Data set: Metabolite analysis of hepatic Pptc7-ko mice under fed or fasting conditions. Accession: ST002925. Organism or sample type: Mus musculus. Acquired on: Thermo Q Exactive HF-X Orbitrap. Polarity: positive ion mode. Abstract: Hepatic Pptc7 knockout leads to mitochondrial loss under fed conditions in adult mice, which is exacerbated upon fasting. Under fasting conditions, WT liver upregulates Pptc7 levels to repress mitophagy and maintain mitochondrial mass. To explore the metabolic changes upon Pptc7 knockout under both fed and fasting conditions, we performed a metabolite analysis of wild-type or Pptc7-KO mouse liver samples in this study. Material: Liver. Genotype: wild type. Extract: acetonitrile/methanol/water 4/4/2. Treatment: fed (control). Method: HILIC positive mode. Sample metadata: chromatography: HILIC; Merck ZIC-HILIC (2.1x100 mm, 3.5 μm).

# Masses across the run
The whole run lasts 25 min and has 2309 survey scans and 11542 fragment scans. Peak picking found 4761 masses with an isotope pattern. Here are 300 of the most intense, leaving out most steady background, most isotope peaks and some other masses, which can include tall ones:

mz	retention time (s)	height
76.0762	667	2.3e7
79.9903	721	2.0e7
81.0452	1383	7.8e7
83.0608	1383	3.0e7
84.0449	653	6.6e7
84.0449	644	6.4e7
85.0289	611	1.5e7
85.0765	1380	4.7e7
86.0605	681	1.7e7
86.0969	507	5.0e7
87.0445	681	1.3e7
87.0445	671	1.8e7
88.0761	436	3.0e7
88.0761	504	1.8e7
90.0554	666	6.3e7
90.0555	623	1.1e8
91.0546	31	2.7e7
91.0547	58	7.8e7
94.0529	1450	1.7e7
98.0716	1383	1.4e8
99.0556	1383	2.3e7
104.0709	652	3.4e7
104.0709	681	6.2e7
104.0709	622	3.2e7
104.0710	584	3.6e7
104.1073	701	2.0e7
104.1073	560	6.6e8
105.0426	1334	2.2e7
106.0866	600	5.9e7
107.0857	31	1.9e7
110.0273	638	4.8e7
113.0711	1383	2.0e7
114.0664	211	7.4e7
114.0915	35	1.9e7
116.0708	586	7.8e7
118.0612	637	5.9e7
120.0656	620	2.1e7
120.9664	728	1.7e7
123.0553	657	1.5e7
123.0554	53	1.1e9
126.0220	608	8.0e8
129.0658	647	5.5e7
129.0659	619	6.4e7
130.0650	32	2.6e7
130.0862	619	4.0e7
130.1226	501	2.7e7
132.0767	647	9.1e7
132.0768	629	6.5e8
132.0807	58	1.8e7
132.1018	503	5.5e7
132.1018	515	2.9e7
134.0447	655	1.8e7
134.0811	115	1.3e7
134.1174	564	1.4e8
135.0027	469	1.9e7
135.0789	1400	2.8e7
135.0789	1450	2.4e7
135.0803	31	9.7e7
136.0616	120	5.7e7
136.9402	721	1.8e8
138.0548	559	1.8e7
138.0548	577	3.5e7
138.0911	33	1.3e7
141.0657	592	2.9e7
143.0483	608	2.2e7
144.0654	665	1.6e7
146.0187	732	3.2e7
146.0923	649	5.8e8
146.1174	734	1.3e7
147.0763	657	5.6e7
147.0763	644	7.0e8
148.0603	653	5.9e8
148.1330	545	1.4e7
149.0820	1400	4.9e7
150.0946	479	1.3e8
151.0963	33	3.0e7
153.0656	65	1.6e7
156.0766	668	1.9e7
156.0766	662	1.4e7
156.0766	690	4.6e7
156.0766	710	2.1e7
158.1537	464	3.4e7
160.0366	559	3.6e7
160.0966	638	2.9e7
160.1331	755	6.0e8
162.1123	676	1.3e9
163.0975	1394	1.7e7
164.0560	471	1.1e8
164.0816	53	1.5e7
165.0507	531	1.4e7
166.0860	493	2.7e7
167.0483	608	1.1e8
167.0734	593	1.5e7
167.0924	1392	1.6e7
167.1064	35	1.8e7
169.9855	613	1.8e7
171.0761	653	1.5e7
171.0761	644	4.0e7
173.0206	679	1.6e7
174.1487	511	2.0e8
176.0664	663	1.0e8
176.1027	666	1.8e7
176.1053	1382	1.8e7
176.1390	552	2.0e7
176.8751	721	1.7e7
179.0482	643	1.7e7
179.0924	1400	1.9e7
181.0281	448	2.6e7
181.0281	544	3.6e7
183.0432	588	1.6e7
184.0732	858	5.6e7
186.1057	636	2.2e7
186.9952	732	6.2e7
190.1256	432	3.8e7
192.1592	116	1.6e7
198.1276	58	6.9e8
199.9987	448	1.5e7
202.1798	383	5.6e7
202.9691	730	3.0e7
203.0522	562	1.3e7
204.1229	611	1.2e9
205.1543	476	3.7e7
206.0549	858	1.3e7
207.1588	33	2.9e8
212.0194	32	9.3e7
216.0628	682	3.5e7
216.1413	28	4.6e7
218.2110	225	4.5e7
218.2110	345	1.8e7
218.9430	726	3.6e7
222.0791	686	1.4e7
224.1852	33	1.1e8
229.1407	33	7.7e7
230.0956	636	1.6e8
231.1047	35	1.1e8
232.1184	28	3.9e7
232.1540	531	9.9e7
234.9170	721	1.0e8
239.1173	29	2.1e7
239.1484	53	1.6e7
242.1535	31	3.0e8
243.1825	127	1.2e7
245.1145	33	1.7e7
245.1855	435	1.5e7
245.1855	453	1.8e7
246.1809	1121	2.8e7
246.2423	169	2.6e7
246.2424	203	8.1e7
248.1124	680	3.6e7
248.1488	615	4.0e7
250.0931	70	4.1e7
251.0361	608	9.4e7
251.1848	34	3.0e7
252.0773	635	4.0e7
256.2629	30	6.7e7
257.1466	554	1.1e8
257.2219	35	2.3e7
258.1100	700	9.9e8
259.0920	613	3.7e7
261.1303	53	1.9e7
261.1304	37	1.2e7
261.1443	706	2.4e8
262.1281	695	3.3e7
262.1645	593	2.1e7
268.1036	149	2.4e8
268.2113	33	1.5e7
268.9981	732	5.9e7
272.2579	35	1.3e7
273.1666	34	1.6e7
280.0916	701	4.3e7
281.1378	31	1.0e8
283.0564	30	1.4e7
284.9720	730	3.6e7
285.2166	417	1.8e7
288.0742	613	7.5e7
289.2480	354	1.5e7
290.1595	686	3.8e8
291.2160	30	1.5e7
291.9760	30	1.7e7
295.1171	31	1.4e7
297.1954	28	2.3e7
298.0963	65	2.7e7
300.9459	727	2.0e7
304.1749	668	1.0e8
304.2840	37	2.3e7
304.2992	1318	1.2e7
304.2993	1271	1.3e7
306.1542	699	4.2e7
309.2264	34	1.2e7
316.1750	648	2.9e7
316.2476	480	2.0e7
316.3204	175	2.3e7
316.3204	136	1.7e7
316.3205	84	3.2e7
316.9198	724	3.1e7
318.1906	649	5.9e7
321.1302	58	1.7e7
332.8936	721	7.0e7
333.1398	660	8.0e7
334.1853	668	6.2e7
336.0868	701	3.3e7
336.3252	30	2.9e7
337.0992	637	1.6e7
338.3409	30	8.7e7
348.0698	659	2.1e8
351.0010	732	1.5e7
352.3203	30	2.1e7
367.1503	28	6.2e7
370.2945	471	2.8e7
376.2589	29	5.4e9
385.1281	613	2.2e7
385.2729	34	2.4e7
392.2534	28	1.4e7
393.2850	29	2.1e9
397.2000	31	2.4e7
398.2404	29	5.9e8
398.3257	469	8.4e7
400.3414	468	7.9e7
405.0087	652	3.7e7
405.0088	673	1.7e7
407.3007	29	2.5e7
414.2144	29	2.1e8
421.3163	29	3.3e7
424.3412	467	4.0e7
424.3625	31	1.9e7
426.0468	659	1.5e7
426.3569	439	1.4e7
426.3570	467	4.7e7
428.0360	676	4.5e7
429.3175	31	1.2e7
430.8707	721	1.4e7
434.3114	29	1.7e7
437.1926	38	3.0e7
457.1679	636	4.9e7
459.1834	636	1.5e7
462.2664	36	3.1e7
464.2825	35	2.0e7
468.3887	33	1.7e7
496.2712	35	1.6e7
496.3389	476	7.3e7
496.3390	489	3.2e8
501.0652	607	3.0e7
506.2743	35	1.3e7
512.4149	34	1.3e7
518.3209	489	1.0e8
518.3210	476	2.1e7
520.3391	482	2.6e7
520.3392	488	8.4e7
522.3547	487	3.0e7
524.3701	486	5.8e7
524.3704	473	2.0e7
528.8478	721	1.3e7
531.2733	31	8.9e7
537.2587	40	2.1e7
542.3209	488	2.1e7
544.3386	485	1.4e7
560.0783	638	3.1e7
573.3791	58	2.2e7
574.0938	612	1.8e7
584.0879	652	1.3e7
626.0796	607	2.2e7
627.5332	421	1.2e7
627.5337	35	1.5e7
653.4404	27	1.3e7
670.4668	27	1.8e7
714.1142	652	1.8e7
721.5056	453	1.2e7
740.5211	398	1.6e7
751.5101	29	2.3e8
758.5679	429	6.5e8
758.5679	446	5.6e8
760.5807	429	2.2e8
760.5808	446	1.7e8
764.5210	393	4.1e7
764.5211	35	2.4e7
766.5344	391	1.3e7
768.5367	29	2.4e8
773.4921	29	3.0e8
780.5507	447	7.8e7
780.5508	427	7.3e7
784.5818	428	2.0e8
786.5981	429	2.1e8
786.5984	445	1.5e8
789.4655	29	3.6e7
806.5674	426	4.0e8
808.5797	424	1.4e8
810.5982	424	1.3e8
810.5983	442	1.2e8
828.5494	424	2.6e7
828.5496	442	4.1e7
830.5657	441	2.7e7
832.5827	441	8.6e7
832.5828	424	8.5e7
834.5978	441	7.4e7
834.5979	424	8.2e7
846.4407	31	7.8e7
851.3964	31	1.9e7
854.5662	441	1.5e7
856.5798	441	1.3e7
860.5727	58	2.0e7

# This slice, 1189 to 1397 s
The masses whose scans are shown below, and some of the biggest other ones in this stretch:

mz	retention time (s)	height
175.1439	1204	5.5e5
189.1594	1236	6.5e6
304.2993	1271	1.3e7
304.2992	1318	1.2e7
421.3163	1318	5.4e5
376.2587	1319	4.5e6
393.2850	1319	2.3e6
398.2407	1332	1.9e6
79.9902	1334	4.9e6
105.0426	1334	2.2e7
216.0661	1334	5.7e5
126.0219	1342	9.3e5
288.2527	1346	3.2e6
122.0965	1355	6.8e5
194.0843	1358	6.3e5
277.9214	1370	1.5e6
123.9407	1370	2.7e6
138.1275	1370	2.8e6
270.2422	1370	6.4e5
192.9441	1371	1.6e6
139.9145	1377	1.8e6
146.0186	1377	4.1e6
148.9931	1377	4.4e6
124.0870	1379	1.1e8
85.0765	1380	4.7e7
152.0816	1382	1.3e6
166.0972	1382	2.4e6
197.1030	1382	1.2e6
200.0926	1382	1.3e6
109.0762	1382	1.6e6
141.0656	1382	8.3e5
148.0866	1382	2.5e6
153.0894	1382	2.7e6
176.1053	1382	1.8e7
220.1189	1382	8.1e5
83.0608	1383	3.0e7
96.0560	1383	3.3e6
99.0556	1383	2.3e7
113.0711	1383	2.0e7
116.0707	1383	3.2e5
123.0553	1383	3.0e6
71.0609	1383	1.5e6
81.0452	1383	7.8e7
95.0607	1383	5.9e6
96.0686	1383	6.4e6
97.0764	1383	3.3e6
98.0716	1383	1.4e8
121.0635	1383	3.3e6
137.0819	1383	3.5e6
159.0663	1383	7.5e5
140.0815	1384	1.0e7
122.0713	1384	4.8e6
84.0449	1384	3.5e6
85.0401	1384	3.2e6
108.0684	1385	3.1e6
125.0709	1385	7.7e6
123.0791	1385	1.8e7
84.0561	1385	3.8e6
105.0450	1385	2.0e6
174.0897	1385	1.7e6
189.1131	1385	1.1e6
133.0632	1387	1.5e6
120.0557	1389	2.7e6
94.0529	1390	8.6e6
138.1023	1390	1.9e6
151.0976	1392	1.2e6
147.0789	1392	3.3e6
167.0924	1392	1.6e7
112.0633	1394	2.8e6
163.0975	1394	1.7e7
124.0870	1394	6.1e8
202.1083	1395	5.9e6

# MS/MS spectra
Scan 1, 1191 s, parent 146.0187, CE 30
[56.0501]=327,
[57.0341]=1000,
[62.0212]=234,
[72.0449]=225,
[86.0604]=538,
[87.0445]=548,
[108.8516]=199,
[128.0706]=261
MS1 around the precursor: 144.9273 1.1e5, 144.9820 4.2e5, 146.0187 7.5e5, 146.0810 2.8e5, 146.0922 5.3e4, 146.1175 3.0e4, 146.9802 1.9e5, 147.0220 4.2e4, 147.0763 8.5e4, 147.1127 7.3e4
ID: No formula scored well. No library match.

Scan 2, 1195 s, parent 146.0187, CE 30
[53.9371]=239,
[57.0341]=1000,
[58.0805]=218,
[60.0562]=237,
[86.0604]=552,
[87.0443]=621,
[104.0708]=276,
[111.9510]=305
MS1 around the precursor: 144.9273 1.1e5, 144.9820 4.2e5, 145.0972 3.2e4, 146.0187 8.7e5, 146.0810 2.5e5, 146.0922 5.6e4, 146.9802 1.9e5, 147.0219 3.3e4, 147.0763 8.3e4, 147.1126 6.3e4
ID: No formula scored well. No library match.

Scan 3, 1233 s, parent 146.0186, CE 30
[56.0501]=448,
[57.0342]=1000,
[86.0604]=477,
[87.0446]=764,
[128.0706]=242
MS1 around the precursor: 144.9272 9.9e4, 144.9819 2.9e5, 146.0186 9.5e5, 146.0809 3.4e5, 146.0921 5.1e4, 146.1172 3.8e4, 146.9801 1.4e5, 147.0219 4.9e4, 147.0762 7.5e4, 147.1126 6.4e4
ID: No formula scored well. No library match.

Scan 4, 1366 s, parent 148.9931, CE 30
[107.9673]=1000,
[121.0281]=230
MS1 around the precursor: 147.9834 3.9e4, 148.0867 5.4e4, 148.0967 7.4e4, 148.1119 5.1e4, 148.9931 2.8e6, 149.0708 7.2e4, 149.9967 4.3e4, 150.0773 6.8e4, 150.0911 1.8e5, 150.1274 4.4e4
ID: Reads as inorganic or metal-containing ion. A better scan would help confirm this. Estimated probability 0.78.

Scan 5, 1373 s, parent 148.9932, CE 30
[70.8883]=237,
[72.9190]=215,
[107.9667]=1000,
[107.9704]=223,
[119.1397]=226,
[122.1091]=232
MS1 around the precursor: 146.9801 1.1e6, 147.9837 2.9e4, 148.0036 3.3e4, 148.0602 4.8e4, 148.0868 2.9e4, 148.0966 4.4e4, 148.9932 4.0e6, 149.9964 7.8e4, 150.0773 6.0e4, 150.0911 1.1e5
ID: Reads as inorganic or metal-containing ion. Estimated probability 0.65.

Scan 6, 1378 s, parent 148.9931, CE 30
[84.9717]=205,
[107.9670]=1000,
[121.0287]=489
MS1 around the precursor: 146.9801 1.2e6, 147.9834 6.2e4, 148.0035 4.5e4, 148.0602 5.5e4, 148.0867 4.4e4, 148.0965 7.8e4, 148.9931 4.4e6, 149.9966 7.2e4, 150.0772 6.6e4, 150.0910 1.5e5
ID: Reads as inorganic or metal-containing ion. A better scan would help confirm this. Estimated probability 0.78.

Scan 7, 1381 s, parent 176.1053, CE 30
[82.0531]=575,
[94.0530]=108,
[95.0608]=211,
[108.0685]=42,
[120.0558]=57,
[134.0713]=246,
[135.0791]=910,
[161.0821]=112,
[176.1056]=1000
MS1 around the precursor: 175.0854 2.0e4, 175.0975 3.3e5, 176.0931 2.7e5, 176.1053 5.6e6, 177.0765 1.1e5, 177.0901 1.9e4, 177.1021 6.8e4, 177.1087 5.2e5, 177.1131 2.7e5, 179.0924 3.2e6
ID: Small ions: 161.0821 C8H9N4+, 134.0713 C7H8N3+, 120.0558 C6H6N3+. No formula scored well. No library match.

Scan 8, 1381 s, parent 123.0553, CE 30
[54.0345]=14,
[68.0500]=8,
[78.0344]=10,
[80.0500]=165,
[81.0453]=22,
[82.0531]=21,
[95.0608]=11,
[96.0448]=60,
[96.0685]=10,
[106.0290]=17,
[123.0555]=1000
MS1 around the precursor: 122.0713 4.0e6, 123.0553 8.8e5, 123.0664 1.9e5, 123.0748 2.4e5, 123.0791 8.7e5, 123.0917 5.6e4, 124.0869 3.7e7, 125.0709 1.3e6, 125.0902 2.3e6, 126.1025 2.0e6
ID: Neutral losses: HCN to 96.0448, HNCO to 80.0500. [M+H]+ of C6H6N2O; best candidate, uncertain: Nicotinamide, NC(=O)c1cccnc1. Estimated probability 0.62. Class: Pyridines and derivatives. The spectrum may be mixed.
Ranked candidates for C6H6N2O [M+H]+: Nicotinamide, NC(=O)c1cccnc1, p=62%; 1,3-dihydropyrrolo[1,2-b]pyrazol-2-one, O=C1Cc2cccn2N1, p=13%; Isonicotinamide, NC(=O)c1ccncc1, p=5%; 3-amino-4-iminocyclohexa-2,5-dien-1-one, N=C1C=CC(=O)C=C1N, p=4%; other, p=16%

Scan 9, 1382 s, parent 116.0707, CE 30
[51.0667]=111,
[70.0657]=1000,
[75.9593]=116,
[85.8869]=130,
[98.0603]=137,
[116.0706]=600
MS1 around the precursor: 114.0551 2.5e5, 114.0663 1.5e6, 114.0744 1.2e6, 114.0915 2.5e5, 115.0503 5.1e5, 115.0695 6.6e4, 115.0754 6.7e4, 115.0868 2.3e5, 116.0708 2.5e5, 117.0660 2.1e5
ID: Neutral losses: H2O to 98.0603, CH2O2 to 70.0657. Likely formula C5H9NO2 ([M+H]+, ion C5H10NO2+). Estimated probability 0.77.
Ranked candidates for C5H9NO2 [M+H]+: Proline, O=C(O)C1CCCN1, p=24%; 2-hydroxy-3-methylbut-3-enamide, C=C(C)C(O)C(N)=O, p=3%; other, p=73%

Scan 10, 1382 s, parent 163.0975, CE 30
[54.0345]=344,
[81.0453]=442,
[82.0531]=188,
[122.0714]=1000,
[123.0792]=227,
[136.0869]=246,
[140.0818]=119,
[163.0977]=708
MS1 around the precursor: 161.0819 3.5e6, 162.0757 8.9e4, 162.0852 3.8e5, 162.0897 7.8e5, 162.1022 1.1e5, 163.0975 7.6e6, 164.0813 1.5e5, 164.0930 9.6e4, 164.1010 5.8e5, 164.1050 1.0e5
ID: The ion is C8H11N4+. Estimated probability 1.00.

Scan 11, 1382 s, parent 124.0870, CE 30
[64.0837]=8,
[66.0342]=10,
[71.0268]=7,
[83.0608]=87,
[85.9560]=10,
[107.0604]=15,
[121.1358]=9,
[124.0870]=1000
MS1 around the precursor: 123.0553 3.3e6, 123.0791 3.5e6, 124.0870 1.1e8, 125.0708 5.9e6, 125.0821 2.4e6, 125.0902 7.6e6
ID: The ion is C6H10N3+. Estimated probability 1.00.

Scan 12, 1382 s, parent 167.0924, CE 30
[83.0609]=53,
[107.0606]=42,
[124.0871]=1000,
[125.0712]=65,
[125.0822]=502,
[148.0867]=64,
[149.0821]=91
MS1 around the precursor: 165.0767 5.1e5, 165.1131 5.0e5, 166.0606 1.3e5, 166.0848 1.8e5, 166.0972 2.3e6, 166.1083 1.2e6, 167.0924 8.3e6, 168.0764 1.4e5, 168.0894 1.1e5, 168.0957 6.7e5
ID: The ion is C7H11N4O+. Estimated probability 0.97.

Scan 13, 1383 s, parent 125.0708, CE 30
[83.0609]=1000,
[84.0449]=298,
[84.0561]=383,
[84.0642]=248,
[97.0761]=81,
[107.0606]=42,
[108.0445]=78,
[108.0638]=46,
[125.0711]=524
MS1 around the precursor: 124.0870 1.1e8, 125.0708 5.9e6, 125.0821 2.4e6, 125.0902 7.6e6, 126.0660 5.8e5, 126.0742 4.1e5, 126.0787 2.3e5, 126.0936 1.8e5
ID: Likely formula C6H8N2O ([M+H]+, ion C6H9N2O+). Estimated probability 0.92.
Ranked candidates for C6H8N2O [M+H]+: 2,5-dimethyl-1H-pyrimidin-6-one, Cc1ncc(C)c(=O)[nH]1, p=10%; 2,6-dimethyl-5H-pyrimidin-4-one, CC1=NC(C)=NC(=O)C1, p=7%; other, p=83%

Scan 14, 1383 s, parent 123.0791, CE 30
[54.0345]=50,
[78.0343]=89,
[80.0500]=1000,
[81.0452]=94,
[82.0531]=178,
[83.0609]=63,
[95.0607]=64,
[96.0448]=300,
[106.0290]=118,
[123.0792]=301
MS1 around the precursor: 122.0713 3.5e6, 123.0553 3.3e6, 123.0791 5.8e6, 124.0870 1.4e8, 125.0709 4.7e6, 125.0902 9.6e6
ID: Small ions: 95.0607 C5H7N2+, 83.0609 C4H7N2+, 81.0452 C4H5N2+, 80.0500 C5H6N+, 78.0343 C5H4N+. No formula scored well. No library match.

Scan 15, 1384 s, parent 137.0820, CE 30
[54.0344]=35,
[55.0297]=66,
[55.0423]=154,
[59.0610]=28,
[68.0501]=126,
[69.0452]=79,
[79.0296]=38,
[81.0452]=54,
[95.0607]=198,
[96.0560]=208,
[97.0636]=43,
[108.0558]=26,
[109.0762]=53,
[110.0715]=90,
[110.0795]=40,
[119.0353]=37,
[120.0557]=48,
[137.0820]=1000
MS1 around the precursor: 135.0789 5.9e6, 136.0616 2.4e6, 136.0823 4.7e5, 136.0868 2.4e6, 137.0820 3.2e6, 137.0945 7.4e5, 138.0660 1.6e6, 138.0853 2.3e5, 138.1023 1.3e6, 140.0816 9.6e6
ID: The ion is C6H9N4+. Estimated probability 0.99.

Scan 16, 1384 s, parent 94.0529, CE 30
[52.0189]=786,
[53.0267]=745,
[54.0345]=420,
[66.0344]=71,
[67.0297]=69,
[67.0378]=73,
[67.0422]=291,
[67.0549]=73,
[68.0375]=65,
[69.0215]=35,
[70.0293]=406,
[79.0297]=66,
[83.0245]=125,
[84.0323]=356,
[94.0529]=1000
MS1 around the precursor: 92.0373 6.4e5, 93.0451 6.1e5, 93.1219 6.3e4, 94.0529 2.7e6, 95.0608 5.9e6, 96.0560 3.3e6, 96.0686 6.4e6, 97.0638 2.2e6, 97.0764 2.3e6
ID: Neutral losses: HCN to 67.0422. No formula scored well. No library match.

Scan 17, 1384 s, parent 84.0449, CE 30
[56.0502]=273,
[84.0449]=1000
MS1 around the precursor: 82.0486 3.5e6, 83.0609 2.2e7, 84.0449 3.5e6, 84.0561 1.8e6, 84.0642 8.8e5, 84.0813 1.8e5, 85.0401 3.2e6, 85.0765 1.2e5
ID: Neutral losses: CO to 56.0502. Best ion formula, uncertain: C4H6NO+. Estimated probability 0.83.

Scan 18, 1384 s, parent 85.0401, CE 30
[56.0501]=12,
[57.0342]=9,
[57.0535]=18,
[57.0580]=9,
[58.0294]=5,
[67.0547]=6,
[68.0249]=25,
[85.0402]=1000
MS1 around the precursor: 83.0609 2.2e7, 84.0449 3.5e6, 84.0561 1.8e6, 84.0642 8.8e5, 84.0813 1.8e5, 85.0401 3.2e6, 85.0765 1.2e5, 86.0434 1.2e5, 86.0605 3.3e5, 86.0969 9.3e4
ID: Neutral losses: HCN to 58.0294. No formula scored well. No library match.

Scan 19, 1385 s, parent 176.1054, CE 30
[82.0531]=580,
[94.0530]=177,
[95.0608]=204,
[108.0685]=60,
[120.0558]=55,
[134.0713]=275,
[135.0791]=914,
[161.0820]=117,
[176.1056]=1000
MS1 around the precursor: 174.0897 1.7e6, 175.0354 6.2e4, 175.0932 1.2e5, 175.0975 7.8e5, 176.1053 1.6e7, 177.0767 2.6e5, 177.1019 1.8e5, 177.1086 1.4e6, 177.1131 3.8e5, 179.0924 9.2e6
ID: Small ions: 161.0820 C8H9N4+, 134.0713 C7H8N3+, 120.0558 C6H6N3+. No formula scored well. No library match.

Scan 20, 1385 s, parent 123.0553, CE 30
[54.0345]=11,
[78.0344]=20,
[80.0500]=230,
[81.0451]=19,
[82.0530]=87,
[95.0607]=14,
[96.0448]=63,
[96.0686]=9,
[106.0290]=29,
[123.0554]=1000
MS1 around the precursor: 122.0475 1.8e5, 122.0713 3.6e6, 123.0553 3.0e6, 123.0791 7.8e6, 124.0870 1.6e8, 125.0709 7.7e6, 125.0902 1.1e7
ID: Neutral losses: HNCO to 80.0500. [M+H]+ of C6H6N2O, probably Nicotinamide, NC(=O)c1cccnc1. Estimated probability 0.87. The spectrum may be mixed.
Ranked candidates for C6H6N2O [M+H]+: Nicotinamide, NC(=O)c1cccnc1, p=87%; other, p=13%

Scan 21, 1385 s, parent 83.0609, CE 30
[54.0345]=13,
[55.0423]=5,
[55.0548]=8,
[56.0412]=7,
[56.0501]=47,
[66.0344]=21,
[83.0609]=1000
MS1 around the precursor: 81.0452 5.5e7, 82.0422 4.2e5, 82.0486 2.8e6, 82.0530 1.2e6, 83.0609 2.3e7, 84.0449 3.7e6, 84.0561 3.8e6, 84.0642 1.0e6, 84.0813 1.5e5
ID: Neutral losses: NH3 to 66.0344, HCN to 56.0501. No formula scored well. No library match.

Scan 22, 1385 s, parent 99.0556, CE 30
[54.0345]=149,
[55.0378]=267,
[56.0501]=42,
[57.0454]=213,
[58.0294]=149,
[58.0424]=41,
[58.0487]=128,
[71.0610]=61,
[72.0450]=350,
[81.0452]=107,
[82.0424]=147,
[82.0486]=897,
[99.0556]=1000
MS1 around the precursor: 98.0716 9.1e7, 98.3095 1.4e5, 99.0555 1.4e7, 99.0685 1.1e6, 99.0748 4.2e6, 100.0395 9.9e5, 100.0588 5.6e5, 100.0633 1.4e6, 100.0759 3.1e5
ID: Neutral losses: H2O to 81.0452, HCN to 72.0450, C2H2O to 57.0454, CH3NO to 54.0345. Small ions: 81.0452 C4H5N2+. No formula scored well. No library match.

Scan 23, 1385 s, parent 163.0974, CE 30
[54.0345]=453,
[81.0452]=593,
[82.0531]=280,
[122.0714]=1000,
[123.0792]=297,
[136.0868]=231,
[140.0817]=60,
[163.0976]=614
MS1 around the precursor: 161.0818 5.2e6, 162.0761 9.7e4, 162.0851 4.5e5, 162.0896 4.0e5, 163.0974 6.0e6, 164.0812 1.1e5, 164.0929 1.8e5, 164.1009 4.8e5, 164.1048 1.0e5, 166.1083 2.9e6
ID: The ion is C8H11N4+. Estimated probability 1.00.

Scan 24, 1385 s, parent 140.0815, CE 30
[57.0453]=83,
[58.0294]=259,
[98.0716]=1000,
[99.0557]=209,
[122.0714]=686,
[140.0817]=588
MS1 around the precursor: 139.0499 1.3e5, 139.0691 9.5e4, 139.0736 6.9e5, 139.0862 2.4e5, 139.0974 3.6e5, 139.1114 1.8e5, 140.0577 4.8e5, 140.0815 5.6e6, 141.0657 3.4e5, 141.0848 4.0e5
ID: Likely formula C6H9N3O ([M+H]+, ion C6H10N3O+). Estimated probability 0.99.
Ranked candidates for C6H9N3O [M+H]+: N-(1-methylpyrazol-4-yl)acetamide, CC(=O)Nc1cnn(C)c1, p=7%; N-(2-methyl-1H-imidazol-5-yl)acetamide, CC(=O)Nc1cnc(C)[nH]1, p=6%; other, p=87%

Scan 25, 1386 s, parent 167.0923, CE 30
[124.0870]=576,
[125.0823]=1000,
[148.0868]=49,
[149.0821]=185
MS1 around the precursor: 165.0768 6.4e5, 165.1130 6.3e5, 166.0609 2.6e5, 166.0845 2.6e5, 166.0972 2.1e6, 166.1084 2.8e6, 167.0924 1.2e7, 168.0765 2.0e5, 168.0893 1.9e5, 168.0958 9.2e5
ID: Likely formula C7H10N4O ([M+H]+, ion C7H11N4O+). Estimated probability 0.88.
Ranked candidates for C7H10N4O [M+H]+: N-(2-amino-6-methylpyrimidin-4-yl)acetamide, CC(=O)Nc1cc(C)nc(N)n1, p=29%; CC(=O)Nc1nc(C)nc(C)n1 (in silico), p=5%; other, p=66%

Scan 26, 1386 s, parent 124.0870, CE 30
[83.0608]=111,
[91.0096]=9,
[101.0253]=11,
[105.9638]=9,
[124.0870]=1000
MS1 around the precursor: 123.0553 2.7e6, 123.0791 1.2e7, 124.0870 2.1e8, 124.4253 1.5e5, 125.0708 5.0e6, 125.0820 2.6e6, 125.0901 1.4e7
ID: Best ion formula, uncertain: C6H10N3+. Estimated probability 0.84.

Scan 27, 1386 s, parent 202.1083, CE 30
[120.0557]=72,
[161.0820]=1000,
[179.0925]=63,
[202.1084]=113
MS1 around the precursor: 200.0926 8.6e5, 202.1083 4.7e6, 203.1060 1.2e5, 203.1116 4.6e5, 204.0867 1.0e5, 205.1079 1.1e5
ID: The ion is C10H12N5+. Estimated probability 1.00.

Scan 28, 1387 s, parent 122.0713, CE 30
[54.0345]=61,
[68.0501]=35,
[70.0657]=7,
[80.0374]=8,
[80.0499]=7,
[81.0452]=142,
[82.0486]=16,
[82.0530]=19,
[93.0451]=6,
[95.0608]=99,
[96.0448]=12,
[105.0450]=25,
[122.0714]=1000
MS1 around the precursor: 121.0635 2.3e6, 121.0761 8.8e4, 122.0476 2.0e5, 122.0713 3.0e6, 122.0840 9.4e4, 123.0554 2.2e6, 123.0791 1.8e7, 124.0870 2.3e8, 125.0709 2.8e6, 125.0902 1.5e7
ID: The ion is C6H8N3+. Estimated probability 1.00.

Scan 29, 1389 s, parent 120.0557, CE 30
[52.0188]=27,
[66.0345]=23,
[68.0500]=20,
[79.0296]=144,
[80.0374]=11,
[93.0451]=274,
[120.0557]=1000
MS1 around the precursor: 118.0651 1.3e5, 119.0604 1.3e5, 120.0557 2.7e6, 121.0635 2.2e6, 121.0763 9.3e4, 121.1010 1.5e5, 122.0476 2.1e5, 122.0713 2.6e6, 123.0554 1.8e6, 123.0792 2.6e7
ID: The ion is C6H6N3+. Estimated probability 1.00.

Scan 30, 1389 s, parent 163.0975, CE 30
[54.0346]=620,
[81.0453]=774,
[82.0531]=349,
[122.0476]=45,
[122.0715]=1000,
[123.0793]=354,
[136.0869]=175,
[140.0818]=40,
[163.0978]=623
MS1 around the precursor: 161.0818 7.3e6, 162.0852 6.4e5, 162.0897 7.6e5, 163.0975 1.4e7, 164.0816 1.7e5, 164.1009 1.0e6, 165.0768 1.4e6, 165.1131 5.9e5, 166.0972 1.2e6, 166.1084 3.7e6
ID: The ion is C8H11N4+. Estimated probability 1.00.

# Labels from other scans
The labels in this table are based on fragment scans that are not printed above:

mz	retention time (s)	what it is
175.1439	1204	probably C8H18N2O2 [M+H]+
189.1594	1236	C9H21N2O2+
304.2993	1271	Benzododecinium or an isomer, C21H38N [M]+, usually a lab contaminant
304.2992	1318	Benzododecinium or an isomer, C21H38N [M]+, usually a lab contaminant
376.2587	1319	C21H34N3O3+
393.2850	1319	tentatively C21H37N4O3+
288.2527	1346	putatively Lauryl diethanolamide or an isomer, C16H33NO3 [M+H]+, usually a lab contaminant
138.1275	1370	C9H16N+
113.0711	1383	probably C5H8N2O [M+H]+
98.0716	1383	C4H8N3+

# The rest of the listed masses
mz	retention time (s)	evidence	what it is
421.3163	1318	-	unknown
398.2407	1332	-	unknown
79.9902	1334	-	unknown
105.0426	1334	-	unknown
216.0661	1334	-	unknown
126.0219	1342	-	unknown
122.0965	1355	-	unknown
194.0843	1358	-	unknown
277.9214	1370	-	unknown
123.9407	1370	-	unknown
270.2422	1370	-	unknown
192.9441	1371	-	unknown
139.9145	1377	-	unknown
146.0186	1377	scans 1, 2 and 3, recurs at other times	unknown (perhaps background, or a peak's tail)
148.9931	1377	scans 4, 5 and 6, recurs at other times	probably an inorganic or metal-containing ion (perhaps background, or a peak's tail)
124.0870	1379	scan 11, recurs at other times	C6H10N3+ (perhaps background, or a peak's tail)
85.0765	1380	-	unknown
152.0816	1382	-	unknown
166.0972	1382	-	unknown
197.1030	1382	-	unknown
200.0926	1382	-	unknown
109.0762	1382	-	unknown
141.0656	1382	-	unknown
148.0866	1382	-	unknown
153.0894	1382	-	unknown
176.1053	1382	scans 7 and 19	unknown
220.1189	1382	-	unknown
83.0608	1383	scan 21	unknown
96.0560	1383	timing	probably an in-source fragment of the molecule that gives 137.0819 (C6H9N4+)
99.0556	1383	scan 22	unknown
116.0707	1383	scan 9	probably C5H9NO2 [M+H]+
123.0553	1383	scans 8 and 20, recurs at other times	likely Nicotinamide, C6H6N2O [M+H]+ (the spectrum may be mixed) (perhaps background, or a peak's tail)
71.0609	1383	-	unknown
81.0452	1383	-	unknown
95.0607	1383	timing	probably an in-source fragment of the molecule that gives 122.0713 (C6H8N3+)
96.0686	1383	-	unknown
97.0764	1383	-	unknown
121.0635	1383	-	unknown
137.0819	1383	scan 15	C6H9N4+
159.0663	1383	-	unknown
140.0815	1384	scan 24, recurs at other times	probably C6H9N3O [M+H]+ (perhaps background, or a peak's tail)
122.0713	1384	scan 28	C6H8N3+
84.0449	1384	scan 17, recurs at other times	tentatively C4H6NO+ (perhaps background, or a peak's tail)
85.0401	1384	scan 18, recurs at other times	unknown (perhaps background, or a peak's tail)
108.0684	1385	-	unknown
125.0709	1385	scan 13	probably C6H8N2O [M+H]+
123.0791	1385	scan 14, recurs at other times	unknown (perhaps background, or a peak's tail)
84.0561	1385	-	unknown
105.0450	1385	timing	probably an in-source fragment of the molecule that gives 122.0713 (C6H8N3+)
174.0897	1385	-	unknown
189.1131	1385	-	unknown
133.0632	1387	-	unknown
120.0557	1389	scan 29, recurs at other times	C6H6N3+ (perhaps background, or a peak's tail)
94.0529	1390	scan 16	unknown
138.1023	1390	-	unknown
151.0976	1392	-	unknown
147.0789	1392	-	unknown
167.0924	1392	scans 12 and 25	probably C7H10N4O [M+H]+
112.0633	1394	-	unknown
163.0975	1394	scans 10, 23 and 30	C8H11N4+
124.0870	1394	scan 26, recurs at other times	tentatively C6H10N3+ (perhaps background, or a peak's tail)
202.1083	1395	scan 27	C10H12N5+